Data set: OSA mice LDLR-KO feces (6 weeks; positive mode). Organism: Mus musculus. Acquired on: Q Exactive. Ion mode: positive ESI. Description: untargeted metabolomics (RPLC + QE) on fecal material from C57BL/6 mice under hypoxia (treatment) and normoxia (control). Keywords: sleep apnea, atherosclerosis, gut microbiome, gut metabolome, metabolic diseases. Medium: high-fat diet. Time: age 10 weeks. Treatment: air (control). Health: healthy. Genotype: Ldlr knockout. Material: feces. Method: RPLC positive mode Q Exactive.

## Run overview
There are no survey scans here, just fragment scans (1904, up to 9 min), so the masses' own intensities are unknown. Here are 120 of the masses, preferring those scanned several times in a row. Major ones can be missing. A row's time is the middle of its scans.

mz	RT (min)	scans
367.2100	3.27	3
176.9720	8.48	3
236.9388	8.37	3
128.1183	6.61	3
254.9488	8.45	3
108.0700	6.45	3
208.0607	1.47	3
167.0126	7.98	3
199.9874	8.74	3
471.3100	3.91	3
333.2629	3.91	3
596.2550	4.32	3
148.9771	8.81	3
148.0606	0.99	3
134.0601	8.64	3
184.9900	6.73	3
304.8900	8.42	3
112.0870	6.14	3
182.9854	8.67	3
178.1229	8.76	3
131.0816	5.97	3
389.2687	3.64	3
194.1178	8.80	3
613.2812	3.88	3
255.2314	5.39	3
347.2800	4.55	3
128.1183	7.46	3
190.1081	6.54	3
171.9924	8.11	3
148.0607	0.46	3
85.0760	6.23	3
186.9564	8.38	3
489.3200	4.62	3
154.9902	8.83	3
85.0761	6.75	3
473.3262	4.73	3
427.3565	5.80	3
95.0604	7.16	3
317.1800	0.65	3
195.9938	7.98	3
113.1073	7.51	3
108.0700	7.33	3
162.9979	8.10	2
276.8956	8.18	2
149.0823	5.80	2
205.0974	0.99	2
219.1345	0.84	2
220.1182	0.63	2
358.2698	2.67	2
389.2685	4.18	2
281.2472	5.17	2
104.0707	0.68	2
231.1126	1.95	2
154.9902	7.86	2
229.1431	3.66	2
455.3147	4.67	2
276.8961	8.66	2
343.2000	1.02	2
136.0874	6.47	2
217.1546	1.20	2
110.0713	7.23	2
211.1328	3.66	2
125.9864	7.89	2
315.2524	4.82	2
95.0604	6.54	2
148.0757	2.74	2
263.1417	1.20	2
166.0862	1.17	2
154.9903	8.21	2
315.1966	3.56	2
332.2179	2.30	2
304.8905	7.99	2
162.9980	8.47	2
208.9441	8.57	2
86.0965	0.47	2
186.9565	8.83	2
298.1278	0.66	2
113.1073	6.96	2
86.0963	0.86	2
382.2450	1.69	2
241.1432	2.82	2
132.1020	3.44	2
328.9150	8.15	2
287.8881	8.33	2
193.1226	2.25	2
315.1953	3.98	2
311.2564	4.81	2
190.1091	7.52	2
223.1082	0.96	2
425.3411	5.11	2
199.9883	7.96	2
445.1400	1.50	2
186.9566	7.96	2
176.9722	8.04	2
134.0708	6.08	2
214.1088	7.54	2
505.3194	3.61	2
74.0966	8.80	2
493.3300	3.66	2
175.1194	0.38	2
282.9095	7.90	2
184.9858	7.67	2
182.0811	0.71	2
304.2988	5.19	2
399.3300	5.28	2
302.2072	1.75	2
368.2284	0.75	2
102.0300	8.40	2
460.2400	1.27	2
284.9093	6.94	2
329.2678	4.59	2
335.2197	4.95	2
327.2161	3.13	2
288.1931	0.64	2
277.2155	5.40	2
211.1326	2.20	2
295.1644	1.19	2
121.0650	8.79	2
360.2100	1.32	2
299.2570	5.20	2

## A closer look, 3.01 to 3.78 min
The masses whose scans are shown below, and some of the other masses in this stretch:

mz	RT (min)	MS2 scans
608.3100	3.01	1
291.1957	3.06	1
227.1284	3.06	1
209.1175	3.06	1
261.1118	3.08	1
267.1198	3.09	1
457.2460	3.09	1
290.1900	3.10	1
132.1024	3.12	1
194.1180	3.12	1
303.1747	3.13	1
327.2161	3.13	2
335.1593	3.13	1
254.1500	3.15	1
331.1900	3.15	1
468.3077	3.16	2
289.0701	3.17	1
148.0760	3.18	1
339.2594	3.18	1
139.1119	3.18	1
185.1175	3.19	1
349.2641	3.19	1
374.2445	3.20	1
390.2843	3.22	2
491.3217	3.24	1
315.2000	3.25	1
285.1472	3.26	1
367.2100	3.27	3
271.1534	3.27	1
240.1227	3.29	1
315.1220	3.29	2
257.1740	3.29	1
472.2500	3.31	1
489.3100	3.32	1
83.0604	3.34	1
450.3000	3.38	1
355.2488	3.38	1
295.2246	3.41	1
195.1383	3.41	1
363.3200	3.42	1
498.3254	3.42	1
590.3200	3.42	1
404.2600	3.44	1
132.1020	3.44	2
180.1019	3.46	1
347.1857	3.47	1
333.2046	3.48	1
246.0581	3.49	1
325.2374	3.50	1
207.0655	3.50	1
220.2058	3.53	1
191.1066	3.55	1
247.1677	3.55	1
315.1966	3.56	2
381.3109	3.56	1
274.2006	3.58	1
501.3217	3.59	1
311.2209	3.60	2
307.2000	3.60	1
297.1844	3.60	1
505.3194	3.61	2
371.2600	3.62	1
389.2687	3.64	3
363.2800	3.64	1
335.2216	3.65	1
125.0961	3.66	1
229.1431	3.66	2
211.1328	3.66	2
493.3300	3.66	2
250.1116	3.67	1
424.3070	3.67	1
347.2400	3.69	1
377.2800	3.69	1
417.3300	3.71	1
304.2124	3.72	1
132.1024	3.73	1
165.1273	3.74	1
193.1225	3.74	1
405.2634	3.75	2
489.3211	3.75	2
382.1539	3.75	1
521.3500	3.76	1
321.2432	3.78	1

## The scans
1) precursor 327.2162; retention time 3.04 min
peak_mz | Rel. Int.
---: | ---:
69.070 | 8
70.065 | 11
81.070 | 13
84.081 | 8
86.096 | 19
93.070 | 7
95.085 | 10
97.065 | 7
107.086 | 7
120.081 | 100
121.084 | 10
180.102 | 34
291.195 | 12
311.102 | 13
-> Neutral losses: 2 H2O to 291.195. Low-mass fragments fit 120.081 C8H10N+, 107.086 C8H11+, 95.085 C7H11+, 93.070 C7H9+, 86.096 C5H12N+, 84.081 C5H10N+, 81.070 C6H9+, 70.065 C4H8N+, 69.070 C5H9+. Possible markers: 120.081 (phenylalanine immonium), 86.096 (leucine or isoleucine immonium). No confident formula. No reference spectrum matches.

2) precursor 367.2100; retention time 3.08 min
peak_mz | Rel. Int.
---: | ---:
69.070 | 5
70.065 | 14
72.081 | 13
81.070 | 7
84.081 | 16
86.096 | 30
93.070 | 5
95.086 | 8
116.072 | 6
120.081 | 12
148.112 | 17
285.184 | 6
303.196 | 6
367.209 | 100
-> Neutral losses: CH2O2 + H2O to 303.196. Low-mass fragments fit 148.112 C10H14N+, 120.081 C8H10N+, 116.072 C5H10NO2+, 95.086 C7H11+, 93.070 C7H9+, 86.096 C5H12N+, 84.081 C5H10N+, 81.070 C6H9+, 72.081 C4H10N+, 70.065 C4H8N+, 69.070 C5H9+. Possible markers: 120.081 (phenylalanine immonium), 86.096 (leucine or isoleucine immonium), 84.081 (lysine or pipecolate immonium). No confident formula. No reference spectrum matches.

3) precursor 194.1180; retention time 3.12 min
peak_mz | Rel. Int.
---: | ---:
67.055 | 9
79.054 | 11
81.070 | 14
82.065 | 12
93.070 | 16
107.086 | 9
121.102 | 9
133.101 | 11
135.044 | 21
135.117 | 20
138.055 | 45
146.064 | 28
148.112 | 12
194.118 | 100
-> Tentative composition C11H16NO2+.
Annotated peaks: 67.055 C5H7+ | 79.054 C6H7+ | 81.070 C6H9+ | 82.065 C5H8N+ | 93.070 C7H9+ | 107.086 C8H11+ (C3H5NO2 lost) | 133.101 C10H13+ (CH3NO2 lost) | 135.044 C8H7O2+ (C3H9N lost) | 135.117 C10H15+ (CHNO2 lost) | 138.055 C7H8NO2+ (C4H8 lost) | 148.112 C10H14N+ (CH2O2 lost) | 194.118 C11H16NO2+ precursor

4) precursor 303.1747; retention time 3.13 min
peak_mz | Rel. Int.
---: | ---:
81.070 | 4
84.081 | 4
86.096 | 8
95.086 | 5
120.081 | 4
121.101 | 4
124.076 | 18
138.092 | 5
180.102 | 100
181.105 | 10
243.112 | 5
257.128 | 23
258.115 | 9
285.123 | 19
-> Low-mass fragments fit 95.086 C7H11+, 86.096 C5H12N+. No confident formula. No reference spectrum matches.

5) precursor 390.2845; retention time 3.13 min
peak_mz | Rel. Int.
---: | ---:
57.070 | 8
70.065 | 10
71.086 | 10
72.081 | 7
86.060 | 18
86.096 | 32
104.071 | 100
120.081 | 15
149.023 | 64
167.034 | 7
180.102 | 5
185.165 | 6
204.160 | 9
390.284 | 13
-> Tentative composition C20H40NO6+. This spectrum alone may not be enough to confirm it.
Annotated peaks: 57.070 C4H9+ | 71.086 C5H11+ | 149.023 C8H5O3+ | 167.034 C8H7O4+ | 180.102 C10H14NO2+ | 204.160 C10H22NO3+ | 390.284 C20H40NO6+ precursor

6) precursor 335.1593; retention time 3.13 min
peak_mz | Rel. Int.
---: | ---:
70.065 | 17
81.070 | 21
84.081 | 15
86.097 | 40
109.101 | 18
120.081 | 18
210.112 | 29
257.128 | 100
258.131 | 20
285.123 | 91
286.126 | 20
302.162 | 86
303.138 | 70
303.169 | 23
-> Tentative composition C17H23N2O5+.
Annotated peaks: 70.065 C4H8N+ | 81.070 C6H9+ | 84.081 C5H10N+ | 86.097 C5H12N+ | 109.101 C8H13+ | 120.081 C8H10N+ | 210.112 C11H16NO3+ | 257.128 C15H17N2O2+ (C2H6O3 lost) | 285.123 C16H17N2O3+

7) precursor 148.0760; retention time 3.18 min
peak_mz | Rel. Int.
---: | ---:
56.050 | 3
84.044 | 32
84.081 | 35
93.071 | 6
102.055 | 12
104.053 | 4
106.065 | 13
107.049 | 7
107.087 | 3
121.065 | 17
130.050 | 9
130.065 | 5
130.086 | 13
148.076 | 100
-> Ion C9H10NO+, likely [M+H]+ of C9H9NO; structure open.
Annotated peaks: 56.050 C3H6N+ (C6H4O lost) | 84.044 C4H6NO+ (C5H4 lost) | 93.071 C7H9+ (C2HNO lost) | 106.065 C7H8N+ (C2H2O lost) | 107.049 C7H7O+ (C2H3N lost) | 121.065 C8H9O+ (HCN lost) | 130.065 C9H8N+ (H2O lost) | 148.076 C9H10NO+ precursor

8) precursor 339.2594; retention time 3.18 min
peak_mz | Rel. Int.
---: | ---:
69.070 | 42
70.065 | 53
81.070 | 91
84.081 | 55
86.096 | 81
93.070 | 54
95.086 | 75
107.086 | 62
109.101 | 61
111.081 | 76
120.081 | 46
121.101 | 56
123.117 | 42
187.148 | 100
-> Low-mass fragments fit 123.117 C9H15+, 120.081 C8H10N+, 109.101 C8H13+, 107.086 C8H11+, 95.086 C7H11+, 93.070 C7H9+, 86.096 C5H12N+, 84.081 C5H10N+, 81.070 C6H9+, 70.065 C4H8N+, 69.070 C5H9+. Possible markers: 120.081 (phenylalanine immonium), 86.096 (leucine or isoleucine immonium), 84.081 (lysine or pipecolate immonium). No confident formula. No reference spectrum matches.

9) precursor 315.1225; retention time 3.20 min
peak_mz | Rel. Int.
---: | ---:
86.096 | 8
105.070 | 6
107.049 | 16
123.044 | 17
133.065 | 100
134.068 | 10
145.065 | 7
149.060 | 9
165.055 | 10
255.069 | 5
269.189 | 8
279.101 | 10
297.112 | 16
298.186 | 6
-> Ion C18H19O5+, likely [M+H]+ of C18H18O5; structure open. Likely class: Furanoid lignans.
Ranked candidates for C18H18O5 [M+H]+: 5-Hydroxyenterolactone, O=C1OCC(Cc2cccc(O)c2)C1Cc1cc(O)cc(O)c1 (0.26) | 4'-Hydroxyenterolactone, O=C1OCC(Cc2ccc(O)c(O)c2)C1Cc1cccc(O)c1 (0.10) | 4-Hydroxyenterolactone, O=C1OCC(Cc2cccc(O)c2)C1Cc1ccc(O)c(O)c1 (0.08) | 6'-Hydroxyenterolactone, O=C1OCC(Cc2cc(O)ccc2O)C1Cc1cccc(O)c1 (0.04) | 6-Hydroxyenterolactone, O=C1OCC(Cc2cccc(O)c2)C1Cc1cc(O)ccc1O (0.04) | other (0.48)
Annotated peaks: 105.070 C8H9+ | 107.049 C7H7O+ | 123.044 C7H7O2+ | 133.065 C9H9O+ | 145.065 C10H9O+ | 149.060 C9H9O2+ | 165.055 C9H9O3+ | 279.101 C18H15O3+ (2 H2O lost) | 297.112 C18H17O4+ (H2O lost)

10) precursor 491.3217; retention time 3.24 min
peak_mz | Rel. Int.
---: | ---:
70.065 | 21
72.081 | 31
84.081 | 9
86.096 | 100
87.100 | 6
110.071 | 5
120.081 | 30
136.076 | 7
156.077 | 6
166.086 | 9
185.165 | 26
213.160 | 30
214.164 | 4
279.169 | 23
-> Tentatively CC(C)CC(N)C(=O)NC(CC(C)C)C(=O)NC(C(=O)NC(Cc1ccccc1)C(=O)O)C(C)C or a related isomer (C26H42N4O5, [M+H]+). Likely class: Polypeptides.
Annotated peaks: 70.065 C4H8N+ | 72.081 C4H10N+ | 84.081 C5H10N+ | 86.096 C5H12N+ | 110.071 C5H8N3+ | 120.081 C8H10N+ | 136.076 C8H10NO+ | 156.077 C6H10N3O2+ | 166.086 C9H12NO2+ | 185.165 C10H21N2O+ | 213.160 C11H21N2O2+ | 279.169 C15H23N2O3+

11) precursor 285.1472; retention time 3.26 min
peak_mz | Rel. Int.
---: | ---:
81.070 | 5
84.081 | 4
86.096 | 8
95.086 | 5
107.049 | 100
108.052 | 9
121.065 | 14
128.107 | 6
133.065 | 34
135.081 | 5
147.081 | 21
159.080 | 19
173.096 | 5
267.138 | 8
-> Composition C18H21O3+; not identified further.
Annotated peaks: 81.070 C6H9+ | 95.086 C7H11+ | 107.049 C7H7O+ | 121.065 C8H9O+ | 133.065 C9H9O+ | 135.081 C9H11O+ | 147.081 C10H11O+ | 159.080 C11H11O+ | 173.096 C12H13O+ | 267.138 C18H19O2+ (H2O lost)

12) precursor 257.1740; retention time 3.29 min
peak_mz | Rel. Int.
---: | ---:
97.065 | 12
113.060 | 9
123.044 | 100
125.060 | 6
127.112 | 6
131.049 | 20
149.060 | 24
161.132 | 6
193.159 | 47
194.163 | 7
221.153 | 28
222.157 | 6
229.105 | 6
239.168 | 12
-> Ion C14H25O4+, likely [M+H]+ of C14H24O4; structure open.
Annotated peaks: 97.065 C6H9O+ | 113.060 C6H9O2+ | 123.044 C7H7O2+ | 125.060 C7H9O2+ | 127.112 C8H15O+ | 131.049 C9H7O+ | 161.132 C12H17+ | 193.159 C13H21O+ (CH2O2 + H2O lost) | 221.153 C14H21O2+ (2 H2O lost)

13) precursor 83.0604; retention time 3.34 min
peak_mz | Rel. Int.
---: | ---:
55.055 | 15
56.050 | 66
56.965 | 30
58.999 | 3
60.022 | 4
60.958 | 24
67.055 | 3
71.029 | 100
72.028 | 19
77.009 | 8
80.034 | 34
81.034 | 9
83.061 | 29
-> Composition C4H7N2+; not identified further. A better scan would help confirm this. Much of the strong signal is not assigned to this ion.

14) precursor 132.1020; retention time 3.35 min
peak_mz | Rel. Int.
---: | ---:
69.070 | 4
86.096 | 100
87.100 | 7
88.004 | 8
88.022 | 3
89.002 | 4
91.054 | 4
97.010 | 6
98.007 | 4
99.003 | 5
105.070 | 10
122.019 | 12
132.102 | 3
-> Ion C6H14NO2+, likely [M+H]+ of C6H13NO2; structure open.
Ranked candidates for C6H13NO2 [M+H]+: Leucine, CC(C)CC(N)C(=O)O (0.13) | Isoleucine, CCC(C)C(N)C(=O)O (0.06) | Norleucine, CCCCC(N)C(=O)O (0.04) | other (0.77)
Annotated peaks: 69.070 C5H9+ (CH5NO2 lost) | 86.096 C5H12N+ (CH2O2 lost) | 132.102 C6H14NO2+ precursor

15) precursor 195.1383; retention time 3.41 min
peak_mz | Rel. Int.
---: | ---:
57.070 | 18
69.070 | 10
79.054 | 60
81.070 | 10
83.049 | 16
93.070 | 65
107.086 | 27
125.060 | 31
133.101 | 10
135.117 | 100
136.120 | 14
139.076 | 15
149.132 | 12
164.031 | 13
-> Composition C12H19O2+; not identified further.
Annotated peaks: 57.070 C4H9+ | 69.070 C5H9+ | 79.054 C6H7+ | 81.070 C6H9+ | 83.049 C5H7O+ | 93.070 C7H9+ | 107.086 C8H11+ (C4H8O2 lost) | 125.060 C7H9O2+ (C5H10 lost) | 133.101 C10H13+ (C2H6O2 lost) | 135.117 C10H15+ (C2H4O2 lost) | 139.076 C8H11O2+ (C4H8 lost) | 149.132 C11H17+ (CH2O2 lost)

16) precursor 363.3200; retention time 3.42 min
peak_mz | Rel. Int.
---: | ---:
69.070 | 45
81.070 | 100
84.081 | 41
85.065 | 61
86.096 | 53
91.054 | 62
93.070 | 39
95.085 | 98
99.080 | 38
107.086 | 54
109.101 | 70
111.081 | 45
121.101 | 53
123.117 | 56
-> Low-mass fragments fit 123.117 C9H15+, 109.101 C8H13+, 107.086 C8H11+, 95.085 C7H11+, 93.070 C7H9+, 91.054 C7H7+, 86.096 C5H12N+, 84.081 C5H10N+, 81.070 C6H9+, 69.070 C5H9+. Possible markers: 91.054 (benzyl or tropylium), 86.096 (leucine or isoleucine immonium), 84.081 (lysine or pipecolate immonium). Tentative formulas, best first: C19H43N2O4+, score 0.18. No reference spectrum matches.

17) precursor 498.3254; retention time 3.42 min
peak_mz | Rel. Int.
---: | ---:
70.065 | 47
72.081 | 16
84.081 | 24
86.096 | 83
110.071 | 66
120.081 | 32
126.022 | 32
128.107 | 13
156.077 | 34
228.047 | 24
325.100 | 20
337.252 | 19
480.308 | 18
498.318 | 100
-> Low-mass fragments fit 120.081 C8H10N+, 86.096 C5H12N+, 84.081 C5H10N+, 72.081 C4H10N+, 70.065 C4H8N+. Possible markers: 120.081 (phenylalanine immonium), 86.096 (leucine or isoleucine immonium), 84.081 (lysine or pipecolate immonium). No confident formula. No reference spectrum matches.

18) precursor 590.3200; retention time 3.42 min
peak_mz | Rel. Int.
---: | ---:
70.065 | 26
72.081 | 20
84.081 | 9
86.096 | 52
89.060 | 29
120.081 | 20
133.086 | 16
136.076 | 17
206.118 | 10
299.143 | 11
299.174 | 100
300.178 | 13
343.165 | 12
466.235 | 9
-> Low-mass fragments fit 120.081 C8H10N+, 89.060 C4H9O2+, 86.096 C5H12N+, 84.081 C5H10N+, 72.081 C4H10N+, 70.065 C4H8N+. Possible markers: 120.081 (phenylalanine immonium), 89.060 (polyethylene glycol unit), 86.096 (leucine or isoleucine immonium). No confident formula. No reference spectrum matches.

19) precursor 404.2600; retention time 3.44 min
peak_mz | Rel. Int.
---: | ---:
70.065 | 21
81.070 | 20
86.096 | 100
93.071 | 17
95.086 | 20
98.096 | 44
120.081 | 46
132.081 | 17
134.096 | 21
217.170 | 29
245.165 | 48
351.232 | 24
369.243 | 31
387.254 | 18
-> Low-mass fragments fit 134.096 C9H12N+, 132.081 C9H10N+, 120.081 C8H10N+, 98.096 C6H12N+, 95.086 C7H11+, 93.071 C7H9+, 86.096 C5H12N+, 81.070 C6H9+, 70.065 C4H8N+. Possible markers: 120.081 (phenylalanine immonium), 86.096 (leucine or isoleucine immonium), 70.065 (proline immonium). No confident formula. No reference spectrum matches.

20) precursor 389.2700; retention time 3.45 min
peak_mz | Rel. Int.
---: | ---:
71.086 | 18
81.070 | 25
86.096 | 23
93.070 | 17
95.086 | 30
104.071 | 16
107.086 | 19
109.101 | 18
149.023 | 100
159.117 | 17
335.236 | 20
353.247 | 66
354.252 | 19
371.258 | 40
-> Neutral losses: H2O to 371.258, 2 H2O to 353.247. Low-mass fragments fit 109.101 C8H13+, 107.086 C8H11+, 104.071 C4H10NO2+, 95.086 C7H11+, 93.070 C7H9+, 86.096 C5H12N+, 81.070 C6H9+, 71.086 C5H11+. Possible markers: 86.096 (leucine or isoleucine immonium). No confident formula. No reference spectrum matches.

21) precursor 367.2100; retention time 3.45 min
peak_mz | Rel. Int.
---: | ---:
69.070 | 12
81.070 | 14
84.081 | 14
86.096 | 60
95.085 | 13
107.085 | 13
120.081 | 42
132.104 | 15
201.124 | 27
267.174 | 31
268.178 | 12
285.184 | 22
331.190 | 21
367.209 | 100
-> Neutral losses: 2 H2O to 331.190. Low-mass fragments fit 120.081 C8H10N+, 107.085 C8H11+, 95.085 C7H11+, 86.096 C5H12N+, 84.081 C5H10N+, 81.070 C6H9+, 69.070 C5H9+. Possible markers: 120.081 (phenylalanine immonium), 86.096 (leucine or isoleucine immonium), 84.081 (lysine or pipecolate immonium). No confident formula. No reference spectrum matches.

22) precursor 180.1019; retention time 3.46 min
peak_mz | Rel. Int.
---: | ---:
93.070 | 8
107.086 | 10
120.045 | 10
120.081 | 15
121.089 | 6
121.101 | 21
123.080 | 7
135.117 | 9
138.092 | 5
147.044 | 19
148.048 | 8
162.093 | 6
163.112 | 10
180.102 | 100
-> Composition C10H14NO2+; not identified further.
Annotated peaks: 93.070 C7H9+ (C3H5NO2 lost) | 107.086 C8H11+ (C2H3NO2 lost) | 120.045 C7H6NO+ (C3H8O lost) | 120.081 C8H10N+ (C2H4O2 lost) | 123.080 C8H11O+ (C2H3NO lost) | 138.092 C8H12NO+ (C2H2O lost) | 180.102 C10H14NO2+ precursor

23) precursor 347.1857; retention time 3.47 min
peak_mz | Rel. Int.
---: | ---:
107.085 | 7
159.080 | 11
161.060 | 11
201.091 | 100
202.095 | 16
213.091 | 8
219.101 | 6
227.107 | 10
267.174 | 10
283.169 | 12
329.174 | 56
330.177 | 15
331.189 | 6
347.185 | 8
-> Composition C20H27O5+; not identified further.
Annotated peaks: 107.085 C8H11+ | 159.080 C11H11O+ | 161.060 C10H9O2+ | 201.091 C13H13O2+ | 213.091 C14H13O2+ | 219.101 C13H15O3+ | 227.107 C15H15O2+ | 267.174 C19H23O+ (CH4O4 lost) | 283.169 C19H23O2+ (CH2O2 + H2O lost) | 329.174 C20H25O4+ (H2O lost) | 347.185 C20H27O5+ precursor

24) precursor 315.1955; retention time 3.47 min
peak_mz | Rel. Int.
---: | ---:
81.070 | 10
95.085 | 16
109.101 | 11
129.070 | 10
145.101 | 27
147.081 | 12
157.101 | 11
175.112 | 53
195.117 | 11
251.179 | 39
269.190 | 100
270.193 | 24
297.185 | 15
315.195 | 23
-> Composition C20H27O3+; not identified further.
Annotated peaks: 81.070 C6H9+ | 95.085 C7H11+ | 109.101 C8H13+ | 129.070 C10H9+ | 145.101 C11H13+ | 147.081 C10H11O+ | 157.101 C12H13+ | 175.112 C12H15O+ | 195.117 C15H15+ | 251.179 C19H23+ (CH2O2 + H2O lost) | 269.190 C19H25O+ (CH2O2 lost) | 297.185 C20H25O2+ (H2O lost) | 315.195 C20H27O3+ precursor

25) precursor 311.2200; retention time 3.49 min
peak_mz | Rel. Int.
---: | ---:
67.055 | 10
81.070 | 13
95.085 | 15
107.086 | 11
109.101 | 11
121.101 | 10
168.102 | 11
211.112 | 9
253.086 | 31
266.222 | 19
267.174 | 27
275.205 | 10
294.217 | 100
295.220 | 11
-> Composition C18H31O4+; not identified further.
Annotated peaks: 67.055 C5H7+ | 81.070 C6H9+ | 95.085 C7H11+ | 107.086 C8H11+ | 109.101 C8H13+

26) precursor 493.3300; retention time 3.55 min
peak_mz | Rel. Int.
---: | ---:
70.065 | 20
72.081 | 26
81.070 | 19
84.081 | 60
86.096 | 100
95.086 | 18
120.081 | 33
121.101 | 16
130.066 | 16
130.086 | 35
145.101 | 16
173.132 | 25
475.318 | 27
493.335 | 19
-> Neutral losses: H2O to 475.318. Low-mass fragments fit 145.101 C11H13+, 130.066 C9H8N+, 120.081 C8H10N+, 95.086 C7H11+, 86.096 C5H12N+, 84.081 C5H10N+, 81.070 C6H9+, 72.081 C4H10N+, 70.065 C4H8N+. Possible markers: 130.066 (indole methylene), 120.081 (phenylalanine immonium), 86.096 (leucine or isoleucine immonium). Tentative formulas, best first: C24H49N2O6S+, score 0.26; C27H45N2O6+, score 0.11. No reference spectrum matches.

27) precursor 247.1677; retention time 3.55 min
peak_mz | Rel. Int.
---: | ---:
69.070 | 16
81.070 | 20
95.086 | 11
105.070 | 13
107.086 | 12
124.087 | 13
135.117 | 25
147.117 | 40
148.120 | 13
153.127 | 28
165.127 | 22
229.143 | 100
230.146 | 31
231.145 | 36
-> Composition C16H23O2+; not identified further.
Annotated peaks: 69.070 C5H9+ | 81.070 C6H9+ | 95.086 C7H11+ | 105.070 C8H9+ | 107.086 C8H11+ | 135.117 C10H15+ | 147.117 C11H15+ | 153.127 C10H17O+ (C6H6O lost) | 165.127 C11H17O+ (C5H6O lost)

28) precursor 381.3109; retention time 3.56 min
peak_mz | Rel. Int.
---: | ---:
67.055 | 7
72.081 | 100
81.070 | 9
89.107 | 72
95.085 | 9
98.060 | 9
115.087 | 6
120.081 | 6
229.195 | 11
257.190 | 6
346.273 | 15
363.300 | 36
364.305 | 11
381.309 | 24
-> Ion C22H41N2O3+, likely [M+H]+ of C22H40N2O3; structure open.
Ranked candidates for C22H40N2O3 [M+H]+: CCCCCC(O)C=CC1CCC(=O)C1CCCCC(=O)NCCCCN (in silico) (0.11) | other (0.89)
Annotated peaks: 67.055 C5H7+ | 72.081 C4H10N+ | 81.070 C6H9+ | 89.107 C4H13N2+ | 95.085 C7H11+ | 98.060 C5H8NO+ | 115.087 C5H11N2O+ | 120.081 C8H10N+ | 346.273 C22H36NO2+ (H2O + NH3 lost) | 363.300 C22H39N2O2+ (H2O lost) | 381.309 C22H41N2O3+ precursor

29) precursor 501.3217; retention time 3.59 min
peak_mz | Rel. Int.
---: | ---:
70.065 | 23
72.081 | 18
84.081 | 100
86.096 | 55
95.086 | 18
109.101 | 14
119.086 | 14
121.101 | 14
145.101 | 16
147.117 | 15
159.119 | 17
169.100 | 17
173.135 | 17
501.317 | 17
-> Low-mass fragments fit 147.117 C11H15+, 145.101 C11H13+, 119.086 C9H11+, 109.101 C8H13+, 95.086 C7H11+, 86.096 C5H12N+, 84.081 C5H10N+, 72.081 C4H10N+, 70.065 C4H8N+. Possible markers: 86.096 (leucine or isoleucine immonium), 84.081 (lysine or pipecolate immonium), 70.065 (proline immonium). No confident formula. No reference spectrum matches.

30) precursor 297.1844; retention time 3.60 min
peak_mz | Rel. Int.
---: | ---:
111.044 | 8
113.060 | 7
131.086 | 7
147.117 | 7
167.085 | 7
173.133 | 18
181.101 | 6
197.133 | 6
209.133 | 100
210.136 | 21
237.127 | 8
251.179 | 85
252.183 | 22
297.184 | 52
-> Ion C20H25O2+, likely [M+H]+ of C20H24O2; structure open.
Ranked candidates for C20H24O2 [M+H]+: CC(C)c1ccc2c(c1)CCC1C3=C(CCC21C)C(=O)OC3 (0.44) | other (0.56)
Annotated peaks: 111.044 C6H7O2+ | 113.060 C6H9O2+ | 131.086 C10H11+ | 147.117 C11H15+ | 167.085 C13H11+ | 173.133 C13H17+ | 181.101 C14H13+ | 197.133 C15H17+ | 209.133 C16H17+ (C4H8O2 lost) | 237.127 C17H17O+ (C3H8O lost) | 251.179 C19H23+ (CH2O2 lost) | 297.184 C20H25O2+ precursor

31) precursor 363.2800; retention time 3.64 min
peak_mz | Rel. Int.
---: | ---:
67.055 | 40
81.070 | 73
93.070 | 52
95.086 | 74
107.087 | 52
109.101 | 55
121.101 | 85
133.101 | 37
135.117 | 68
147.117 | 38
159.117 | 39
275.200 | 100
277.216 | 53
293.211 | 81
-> Low-mass fragments fit 159.117 C12H15+, 147.117 C11H15+, 135.117 C10H15+, 133.101 C10H13+, 109.101 C8H13+, 107.087 C8H11+, 95.086 C7H11+, 93.070 C7H9+, 81.070 C6H9+, 67.055 C5H7+. No confident formula. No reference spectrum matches.

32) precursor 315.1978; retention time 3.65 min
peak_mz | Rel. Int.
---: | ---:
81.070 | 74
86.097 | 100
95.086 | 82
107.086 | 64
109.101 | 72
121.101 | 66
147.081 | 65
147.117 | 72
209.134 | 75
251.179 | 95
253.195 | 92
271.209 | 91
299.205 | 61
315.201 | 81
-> Neutral losses: CO2 to 271.209. Low-mass fragments fit 147.117 C11H15+, 109.101 C8H13+, 107.086 C8H11+, 95.086 C7H11+, 86.097 C5H12N+, 81.070 C6H9+. Possible markers: 86.097 (leucine or isoleucine immonium). No confident formula. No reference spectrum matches.

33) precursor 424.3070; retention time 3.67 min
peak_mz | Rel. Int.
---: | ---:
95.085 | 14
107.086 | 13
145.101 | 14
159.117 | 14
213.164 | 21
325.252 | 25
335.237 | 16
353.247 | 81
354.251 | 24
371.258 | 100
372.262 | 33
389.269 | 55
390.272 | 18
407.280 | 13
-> [M+NH4]+ of C24H38O5; probably 3-alpha-7-beta-12-keto, CC(CCC(=O)O)C1CCC2C3C(O)CC4CC(O)CCC4(C)C3CC(=O)C12C or a near isomer. Likely class: Steroids and steroid derivatives.
Ranked candidates for C24H38O5 [M+NH4]+: 3-alpha-7-beta-12-keto, CC(CCC(=O)O)C1CCC2C3C(O)CC4CC(O)CCC4(C)C3CC(=O)C12C (0.47) | CC(CCC(=O)O)C1CCC2C3C(=O)C(O)C4CC(O)CCC4(C)C3CCC12C (0.05) | 3alpha,12beta-Dihydroxy-11-oxo-5beta-cholan-24-oic Acid, CC(CCC(=O)O)C1CCC2C3CCC4CC(O)CCC4(C)C3C(=O)C(O)C12C (0.04) | CC(CCC(=O)O)C1CCC2C3OC(=O)CC4CC(O)CCC4(C)C3CCC12C (0.03) | CC(CCC(=O)O)C1CC(=O)C2C3CCC4CC(O)CCC4(C)C3CC(O)C12C (0.03) | other (0.38)
Annotated peaks: 95.085 C7H11+ | 107.086 C8H11+ | 145.101 C11H13+ | 159.117 C12H15+ | 213.164 C16H21+ | 325.252 C23H33O+ | 335.237 C24H31O+ | 353.247 C24H33O2+ | 371.258 C24H35O3+ (2 H2O + NH3 lost) | 389.269 C24H37O4+ (H2O + NH3 lost) | 407.280 C24H39O5+ (NH3 lost)

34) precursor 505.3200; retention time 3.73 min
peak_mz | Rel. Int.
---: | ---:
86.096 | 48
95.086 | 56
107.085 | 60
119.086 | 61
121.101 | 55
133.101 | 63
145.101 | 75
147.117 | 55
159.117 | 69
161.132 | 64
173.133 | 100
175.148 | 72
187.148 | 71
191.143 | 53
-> Low-mass fragments fit 173.133 C13H17+, 159.117 C12H15+, 147.117 C11H15+, 145.101 C11H13+, 133.101 C10H13+, 119.086 C9H11+, 107.085 C8H11+, 95.086 C7H11+, 86.096 C5H12N+. Possible markers: 86.096 (leucine or isoleucine immonium). No confident formula. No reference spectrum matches.

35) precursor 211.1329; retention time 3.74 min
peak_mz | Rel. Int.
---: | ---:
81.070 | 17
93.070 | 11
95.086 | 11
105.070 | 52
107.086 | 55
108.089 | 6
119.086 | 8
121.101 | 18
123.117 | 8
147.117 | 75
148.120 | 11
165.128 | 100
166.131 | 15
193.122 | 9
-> Ion C12H19O3+, likely [M+H]+ of C12H18O3; structure open.
Annotated peaks: 81.070 C6H9+ | 93.070 C7H9+ | 95.086 C7H11+ | 105.070 C8H9+ | 107.086 C8H11+ | 119.086 C9H11+ (C3H8O3 lost) | 123.117 C9H15+ (C3H4O3 lost) | 147.117 C11H15+ (CH2O2 + H2O lost) | 165.128 C11H17O+ (CH2O2 lost) | 193.122 C12H17O2+ (H2O lost)

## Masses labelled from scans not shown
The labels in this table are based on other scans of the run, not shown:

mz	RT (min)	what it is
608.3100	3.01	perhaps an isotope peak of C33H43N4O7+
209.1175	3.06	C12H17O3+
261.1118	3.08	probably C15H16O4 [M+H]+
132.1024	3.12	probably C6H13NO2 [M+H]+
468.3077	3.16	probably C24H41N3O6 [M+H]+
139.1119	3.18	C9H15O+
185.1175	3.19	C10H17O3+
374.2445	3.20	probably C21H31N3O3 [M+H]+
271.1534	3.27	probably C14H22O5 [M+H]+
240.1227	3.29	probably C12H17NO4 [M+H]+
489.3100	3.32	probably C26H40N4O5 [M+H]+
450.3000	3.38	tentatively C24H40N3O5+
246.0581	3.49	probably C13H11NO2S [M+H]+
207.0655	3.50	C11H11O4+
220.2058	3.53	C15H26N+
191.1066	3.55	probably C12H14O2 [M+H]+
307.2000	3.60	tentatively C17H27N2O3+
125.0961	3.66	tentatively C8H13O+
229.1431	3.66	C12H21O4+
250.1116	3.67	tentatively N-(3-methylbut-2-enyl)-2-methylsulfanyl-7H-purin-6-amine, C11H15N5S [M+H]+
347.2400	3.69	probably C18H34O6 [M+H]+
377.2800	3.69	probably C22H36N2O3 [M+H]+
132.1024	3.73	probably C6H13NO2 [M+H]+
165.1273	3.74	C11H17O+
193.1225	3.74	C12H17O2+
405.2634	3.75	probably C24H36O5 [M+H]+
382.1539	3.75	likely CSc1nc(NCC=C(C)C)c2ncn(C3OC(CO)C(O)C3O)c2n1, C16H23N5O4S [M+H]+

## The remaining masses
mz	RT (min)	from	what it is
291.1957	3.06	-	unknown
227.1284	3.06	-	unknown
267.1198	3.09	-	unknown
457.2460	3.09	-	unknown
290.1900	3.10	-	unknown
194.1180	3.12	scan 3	tentatively C11H16NO2+
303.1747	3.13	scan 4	unknown
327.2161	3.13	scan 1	unknown
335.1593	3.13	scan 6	tentatively C17H23N2O5+
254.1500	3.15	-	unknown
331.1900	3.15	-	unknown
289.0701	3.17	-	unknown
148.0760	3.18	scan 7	probably C9H9NO [M+H]+
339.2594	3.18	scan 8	unknown
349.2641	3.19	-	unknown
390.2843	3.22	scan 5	tentatively C20H40NO6+
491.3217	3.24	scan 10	tentatively CC(C)CC(N)C(=O)NC(CC(C)C)C(=O)NC(C(=O)NC(Cc1ccccc1)C(=O)O)C(C)C or an isomer, C26H42N4O5 [M+H]+
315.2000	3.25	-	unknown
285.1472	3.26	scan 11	C18H21O3+
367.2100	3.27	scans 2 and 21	unknown
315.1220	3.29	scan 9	probably C18H18O5 [M+H]+
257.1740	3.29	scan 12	probably C14H24O4 [M+H]+
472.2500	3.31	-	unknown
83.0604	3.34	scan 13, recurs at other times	probably C4H7N2+ (the spectrum may be mixed) (perhaps background, or a peak's tail)
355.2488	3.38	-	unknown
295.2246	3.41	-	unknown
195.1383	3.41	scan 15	C12H19O2+
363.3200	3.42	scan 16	unknown
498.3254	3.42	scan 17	unknown
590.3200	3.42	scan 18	unknown
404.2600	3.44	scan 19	unknown
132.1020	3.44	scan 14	probably C6H13NO2 [M+H]+
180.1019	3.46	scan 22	C10H14NO2+
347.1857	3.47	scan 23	C20H27O5+
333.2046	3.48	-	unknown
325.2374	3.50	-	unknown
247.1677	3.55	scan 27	C16H23O2+
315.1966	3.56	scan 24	C20H27O3+
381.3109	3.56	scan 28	probably C22H40N2O3 [M+H]+
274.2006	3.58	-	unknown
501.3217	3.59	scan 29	unknown
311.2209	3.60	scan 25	C18H31O4+
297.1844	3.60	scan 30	probably C20H24O2 [M+H]+
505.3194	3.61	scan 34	unknown
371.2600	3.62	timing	probably [M+H-2H2O]+ of the molecule that gives 424.3070 (likely 3-alpha-7-beta-12-keto or an isomer)
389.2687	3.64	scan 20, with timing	probably [M+H-H2O]+ of the molecule that gives 424.3070 (likely 3-alpha-7-beta-12-keto or an isomer)
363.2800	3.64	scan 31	unknown
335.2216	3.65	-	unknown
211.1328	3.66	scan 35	probably C12H18O3 [M+H]+
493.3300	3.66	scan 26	unknown
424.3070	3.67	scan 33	likely 3-alpha-7-beta-12-keto or an isomer, C24H38O5 [M+NH4]+
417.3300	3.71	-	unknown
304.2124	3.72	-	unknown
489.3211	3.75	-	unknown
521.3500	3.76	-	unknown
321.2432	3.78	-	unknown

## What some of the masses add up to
- At 3.67 min, 3 masses probably come from one molecule, likely 3-alpha-7-beta-12-keto or an isomer (C24H38O5): 424.3070 [M+NH4]+, 389.2687 [M+H-H2O]+ and 371.2600 [M+H-2H2O]+.